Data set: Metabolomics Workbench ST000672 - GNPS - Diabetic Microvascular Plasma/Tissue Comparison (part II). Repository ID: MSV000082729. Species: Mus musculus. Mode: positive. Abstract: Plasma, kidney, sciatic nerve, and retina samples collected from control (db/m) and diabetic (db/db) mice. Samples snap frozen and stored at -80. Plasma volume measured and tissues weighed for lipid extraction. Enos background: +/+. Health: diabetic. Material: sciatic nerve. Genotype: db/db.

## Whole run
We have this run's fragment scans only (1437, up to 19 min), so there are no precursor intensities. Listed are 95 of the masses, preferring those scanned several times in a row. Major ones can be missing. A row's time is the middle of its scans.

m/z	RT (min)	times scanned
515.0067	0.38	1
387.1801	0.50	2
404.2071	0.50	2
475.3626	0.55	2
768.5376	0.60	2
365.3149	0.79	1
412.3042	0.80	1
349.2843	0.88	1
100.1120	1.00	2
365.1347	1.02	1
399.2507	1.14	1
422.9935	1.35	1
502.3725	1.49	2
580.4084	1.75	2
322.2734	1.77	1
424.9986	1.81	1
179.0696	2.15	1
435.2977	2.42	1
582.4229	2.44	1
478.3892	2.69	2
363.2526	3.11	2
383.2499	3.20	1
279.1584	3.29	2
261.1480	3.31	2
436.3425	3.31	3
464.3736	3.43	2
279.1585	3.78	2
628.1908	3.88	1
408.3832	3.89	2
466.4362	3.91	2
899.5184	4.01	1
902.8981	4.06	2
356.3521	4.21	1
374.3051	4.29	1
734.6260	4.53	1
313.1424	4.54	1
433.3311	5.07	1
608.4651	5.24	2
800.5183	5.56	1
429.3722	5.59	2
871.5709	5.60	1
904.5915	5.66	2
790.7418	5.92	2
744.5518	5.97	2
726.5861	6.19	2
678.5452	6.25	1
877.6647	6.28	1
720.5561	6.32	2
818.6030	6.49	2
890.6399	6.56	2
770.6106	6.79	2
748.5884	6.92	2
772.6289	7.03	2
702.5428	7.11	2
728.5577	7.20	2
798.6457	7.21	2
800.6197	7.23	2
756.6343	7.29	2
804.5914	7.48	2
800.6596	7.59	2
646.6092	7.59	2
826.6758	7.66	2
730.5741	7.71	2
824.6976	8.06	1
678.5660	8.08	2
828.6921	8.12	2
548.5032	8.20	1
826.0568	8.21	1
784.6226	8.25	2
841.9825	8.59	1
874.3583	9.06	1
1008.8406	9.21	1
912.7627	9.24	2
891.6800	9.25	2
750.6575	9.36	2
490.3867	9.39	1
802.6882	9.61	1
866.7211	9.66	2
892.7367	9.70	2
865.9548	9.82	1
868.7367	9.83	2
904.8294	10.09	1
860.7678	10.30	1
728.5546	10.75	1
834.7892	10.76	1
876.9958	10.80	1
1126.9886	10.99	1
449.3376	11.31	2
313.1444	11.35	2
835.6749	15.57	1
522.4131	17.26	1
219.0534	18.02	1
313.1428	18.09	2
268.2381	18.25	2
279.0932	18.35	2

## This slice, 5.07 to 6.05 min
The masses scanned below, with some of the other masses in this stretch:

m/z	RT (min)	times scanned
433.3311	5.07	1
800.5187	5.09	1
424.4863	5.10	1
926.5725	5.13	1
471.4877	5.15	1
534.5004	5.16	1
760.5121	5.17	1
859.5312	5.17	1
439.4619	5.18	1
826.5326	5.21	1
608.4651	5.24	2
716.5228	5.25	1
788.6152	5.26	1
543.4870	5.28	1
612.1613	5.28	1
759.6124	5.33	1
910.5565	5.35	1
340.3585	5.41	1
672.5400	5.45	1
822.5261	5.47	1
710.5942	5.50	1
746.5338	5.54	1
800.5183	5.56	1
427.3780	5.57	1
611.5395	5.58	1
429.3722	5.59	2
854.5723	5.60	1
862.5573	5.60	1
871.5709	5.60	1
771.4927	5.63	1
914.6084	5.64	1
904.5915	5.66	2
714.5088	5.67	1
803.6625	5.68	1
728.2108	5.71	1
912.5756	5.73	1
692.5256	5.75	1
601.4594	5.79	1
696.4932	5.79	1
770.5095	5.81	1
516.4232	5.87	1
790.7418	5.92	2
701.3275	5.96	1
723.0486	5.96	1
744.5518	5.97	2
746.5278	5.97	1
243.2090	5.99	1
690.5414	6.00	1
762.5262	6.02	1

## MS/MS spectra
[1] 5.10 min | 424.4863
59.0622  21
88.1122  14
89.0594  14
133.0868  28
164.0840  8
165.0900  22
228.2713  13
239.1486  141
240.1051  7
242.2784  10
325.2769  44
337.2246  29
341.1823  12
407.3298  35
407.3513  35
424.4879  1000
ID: Small ions: 133.0868 C6H13O3+, 89.0594 C4H9O2+, 88.1122 C5H14N+.

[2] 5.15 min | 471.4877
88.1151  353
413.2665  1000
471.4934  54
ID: Tentative composition C29H63N2O2+. This ion alone may not settle the call.

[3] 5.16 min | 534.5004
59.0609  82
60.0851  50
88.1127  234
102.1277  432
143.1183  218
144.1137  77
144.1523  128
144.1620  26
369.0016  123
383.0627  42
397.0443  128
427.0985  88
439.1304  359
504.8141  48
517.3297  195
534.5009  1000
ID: Small ions: 102.1277 C6H16N+, 88.1127 C5H14N+, 59.0609 C2H7N2+.

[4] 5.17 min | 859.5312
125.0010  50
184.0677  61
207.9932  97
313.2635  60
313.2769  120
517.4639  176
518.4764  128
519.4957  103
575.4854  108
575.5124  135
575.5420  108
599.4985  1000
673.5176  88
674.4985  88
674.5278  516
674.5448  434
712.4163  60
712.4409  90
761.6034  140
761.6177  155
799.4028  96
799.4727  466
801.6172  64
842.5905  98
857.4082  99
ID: Likely the lipid PI 36:4 (C45H79O13P, [M+H]+). Estimated probability 0.76.
Peak assignments:
799.4727 = C42H72O12P+ loss of C3H8O
673.5176 = C38H74O7P+
575.5420 = C38H71O3+
575.4854 = C33H67O7+
519.4957 = C38H63+
517.4639 = C34H61O3+
125.0010 = C2H6O4P+

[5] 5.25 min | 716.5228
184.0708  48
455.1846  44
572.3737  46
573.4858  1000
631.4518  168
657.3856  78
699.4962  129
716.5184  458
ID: Losses from the precursor: NH3 to 699.4962. Candidate ion formulas, none certain: C38H74N3O7S+ 0.10.

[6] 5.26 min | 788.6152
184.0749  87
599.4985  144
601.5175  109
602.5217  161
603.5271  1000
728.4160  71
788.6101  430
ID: A weak lead: PC 36:1, C44H86NO8P, [M+H]+. Estimated probability 0.64.
Peak assignments:
788.6101 = precursor
603.5271 = C38H69NO4+•

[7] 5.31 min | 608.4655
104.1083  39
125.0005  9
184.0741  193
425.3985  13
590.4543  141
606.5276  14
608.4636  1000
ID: Fragments are those of a lysophosphatidylcholine. Mass fits LPC 24:0, C32H66NO7P, as [M+H]+.
Peak assignments:
608.4636 = precursor
590.4543 = C32H65NO6P+ loss of H2O
425.3985 = C27H53O3+
184.0741 = C5H15NO4P+
125.0005 = C2H6O4P+
104.1083 = C5H14NO+

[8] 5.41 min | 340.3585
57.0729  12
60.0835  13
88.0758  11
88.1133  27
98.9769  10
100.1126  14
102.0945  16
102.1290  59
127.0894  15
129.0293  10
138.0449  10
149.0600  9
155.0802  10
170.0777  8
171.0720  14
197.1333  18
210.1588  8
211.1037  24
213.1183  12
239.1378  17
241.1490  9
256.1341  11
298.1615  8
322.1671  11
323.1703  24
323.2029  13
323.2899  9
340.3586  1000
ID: Tentative composition C22H46NO+. The call may need more than this one scan.

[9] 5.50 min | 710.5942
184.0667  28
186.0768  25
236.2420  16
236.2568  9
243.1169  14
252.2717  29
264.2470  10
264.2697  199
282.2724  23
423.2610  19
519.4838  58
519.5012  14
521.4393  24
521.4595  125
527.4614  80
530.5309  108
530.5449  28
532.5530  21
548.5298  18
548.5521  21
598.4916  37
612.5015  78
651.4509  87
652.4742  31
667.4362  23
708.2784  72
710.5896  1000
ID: Tentative composition C42H80NO7+. Estimated probability 0.56.
Peak assignments:
710.5896 = precursor
612.5015 = C39H66NO4+
530.5309 = C36H68NO+
521.4595 = C33H61O4+
521.4393 = C29H61O7+
264.2697 = C18H34N+
243.1169 = C19H15+
186.0768 = C8H12NO4+

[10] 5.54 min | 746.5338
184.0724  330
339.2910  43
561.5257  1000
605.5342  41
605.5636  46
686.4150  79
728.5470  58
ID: C40H77NO9P+; most likely C40H76NO9P as [M+H]+. No structure assigned. Estimated probability 0.84.
Peak assignments:
561.5257 = C37H69O3+
339.2910 = C21H39O3+
184.0724 = C5H15NO4P+

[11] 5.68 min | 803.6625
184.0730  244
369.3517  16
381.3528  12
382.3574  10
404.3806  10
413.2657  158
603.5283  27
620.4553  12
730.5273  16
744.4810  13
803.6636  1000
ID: Tentative composition C45H92N2O7P+. Estimated probability 0.66.
Peak assignments:
803.6636 = precursor
381.3528 = C28H45+
369.3517 = C27H45+
184.0730 = C5H15NO4P+

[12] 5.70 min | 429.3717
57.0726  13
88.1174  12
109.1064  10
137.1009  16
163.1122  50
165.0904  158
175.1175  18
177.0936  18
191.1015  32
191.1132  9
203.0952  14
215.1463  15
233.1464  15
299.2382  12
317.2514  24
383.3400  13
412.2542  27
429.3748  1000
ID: Ion formula C29H49O2+; adduct and structure open. Estimated probability 0.98.
Peak assignments:
429.3748 = precursor
299.2382 = C21H31O+
165.0904 = C10H13O2+
163.1122 = C11H15O+

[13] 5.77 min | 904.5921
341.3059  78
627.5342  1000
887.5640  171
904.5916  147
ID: C47H87NO13P+; most likely C47H83O13P as [M+NH4]+. No structure assigned. Estimated probability 0.99.
Peak assignments:
904.5916 = precursor
887.5640 = C47H84O13P+ loss of NH3
627.5342 = C41H71O4+
341.3059 = C21H41O3+

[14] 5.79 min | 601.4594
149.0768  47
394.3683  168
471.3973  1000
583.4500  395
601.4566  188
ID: C33H65N2O5S+; most likely C33H64N2O5S as [M+H]+. No structure assigned. Estimated probability 0.99. Likely class: Fatty Acyls.
Peak assignments:
601.4566 = precursor
583.4500 = C33H63N2O4S+ loss of H2O
394.3683 = C25H48NO2+
Chance of each structure for C33H64N2O5S [M+H]+:
19% CCCCCCCCCCCCCCCCCCCCCC(=O)SCCNC(=O)CCNC(=O)C(O)C(C)(C)CO (in silico)
81% something else

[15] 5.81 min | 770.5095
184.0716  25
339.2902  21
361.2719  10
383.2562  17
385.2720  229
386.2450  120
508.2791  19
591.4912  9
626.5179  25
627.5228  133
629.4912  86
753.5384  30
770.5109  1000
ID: Tentative composition C45H73NO7P+. Estimated probability 0.79.
Peak assignments:
770.5109 = precursor
626.5179 = C40H68NO4+
386.2450 = C20H37NO4P+
361.2719 = C23H37O3+
339.2902 = C21H39O3+

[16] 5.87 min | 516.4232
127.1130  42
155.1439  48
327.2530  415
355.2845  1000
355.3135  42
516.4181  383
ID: C29H58NO6+; most likely C29H54O6 as [M+NH4]+. No structure assigned. Estimated probability 0.99.
Peak assignments:
355.2845 = C21H39O4+
327.2530 = C19H35O4+
155.1439 = C10H19O+
127.1130 = C8H15O+

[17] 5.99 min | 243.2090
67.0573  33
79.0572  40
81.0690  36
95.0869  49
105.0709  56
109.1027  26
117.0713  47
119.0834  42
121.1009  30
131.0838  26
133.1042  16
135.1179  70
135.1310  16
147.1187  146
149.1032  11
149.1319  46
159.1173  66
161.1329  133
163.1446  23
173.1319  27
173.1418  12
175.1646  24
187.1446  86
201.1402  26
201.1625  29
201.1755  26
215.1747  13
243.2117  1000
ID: Ion formula C18H27+; adduct and structure open. This scan alone may not settle the call.

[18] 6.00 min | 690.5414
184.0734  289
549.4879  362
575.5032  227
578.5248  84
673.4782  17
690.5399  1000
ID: Level 3: PC O-30:1 | C38H76NO7P | [M+H]+.
Peak assignments:
690.5399 = precursor
578.5248 = C33H73NO4P+
575.5032 = C37H67O4+
549.4879 = C35H65O4+
184.0734 = C5H15NO4P+

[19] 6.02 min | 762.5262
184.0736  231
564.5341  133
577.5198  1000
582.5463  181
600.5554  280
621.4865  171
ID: phosphatidylserine; PS 34:1; C40H76NO10P; [M+H]+.
Peak assignments:
621.4865 = C34H70O7P+
600.5554 = C36H74NO5+
582.5463 = C36H72NO4+
577.5198 = C37H69O4+
564.5341 = C36H70NO3+

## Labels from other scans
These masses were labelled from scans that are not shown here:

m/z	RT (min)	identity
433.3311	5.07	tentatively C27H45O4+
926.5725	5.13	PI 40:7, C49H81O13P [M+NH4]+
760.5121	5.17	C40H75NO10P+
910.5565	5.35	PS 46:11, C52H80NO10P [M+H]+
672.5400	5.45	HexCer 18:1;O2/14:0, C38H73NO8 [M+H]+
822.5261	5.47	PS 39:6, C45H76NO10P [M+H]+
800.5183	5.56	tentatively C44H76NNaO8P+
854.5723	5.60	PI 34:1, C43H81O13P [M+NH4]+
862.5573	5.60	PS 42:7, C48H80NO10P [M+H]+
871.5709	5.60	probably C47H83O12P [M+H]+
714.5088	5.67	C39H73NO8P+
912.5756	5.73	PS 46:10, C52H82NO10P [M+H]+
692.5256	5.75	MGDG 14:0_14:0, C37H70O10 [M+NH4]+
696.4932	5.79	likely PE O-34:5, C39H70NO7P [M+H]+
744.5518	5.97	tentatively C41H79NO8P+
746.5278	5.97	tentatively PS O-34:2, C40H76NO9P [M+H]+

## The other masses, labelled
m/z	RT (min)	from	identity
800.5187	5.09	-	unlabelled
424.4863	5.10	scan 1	unlabelled
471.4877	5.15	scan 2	tentatively C29H63N2O2+
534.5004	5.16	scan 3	unlabelled
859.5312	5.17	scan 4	likely PI 36:4, C45H79O13P [M+H]+
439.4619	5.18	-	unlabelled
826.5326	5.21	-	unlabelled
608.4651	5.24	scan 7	LPC 24:0, C32H66NO7P [M+H]+
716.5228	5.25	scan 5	unlabelled
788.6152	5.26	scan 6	tentatively PC 36:1, C44H86NO8P [M+H]+
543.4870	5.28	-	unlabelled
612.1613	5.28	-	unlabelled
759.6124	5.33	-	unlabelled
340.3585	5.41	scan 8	tentatively C22H46NO+
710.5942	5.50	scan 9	tentatively C42H80NO7+
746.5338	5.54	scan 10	probably C40H76NO9P [M+H]+
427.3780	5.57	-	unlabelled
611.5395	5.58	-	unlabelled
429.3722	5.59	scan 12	C29H49O2+
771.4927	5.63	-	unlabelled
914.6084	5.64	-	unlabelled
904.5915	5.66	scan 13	probably C47H83O13P [M+NH4]+
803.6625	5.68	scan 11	tentatively C45H92N2O7P+
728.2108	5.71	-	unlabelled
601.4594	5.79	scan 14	probably C33H64N2O5S [M+H]+
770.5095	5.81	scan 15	tentatively C45H73NO7P+
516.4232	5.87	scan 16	probably C29H54O6 [M+NH4]+
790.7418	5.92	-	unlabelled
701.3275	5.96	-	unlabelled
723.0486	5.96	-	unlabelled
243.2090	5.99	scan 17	probably C18H27+
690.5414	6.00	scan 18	PC O-30:1, C38H76NO7P [M+H]+
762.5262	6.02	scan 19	PS 34:1, C40H76NO10P [M+H]+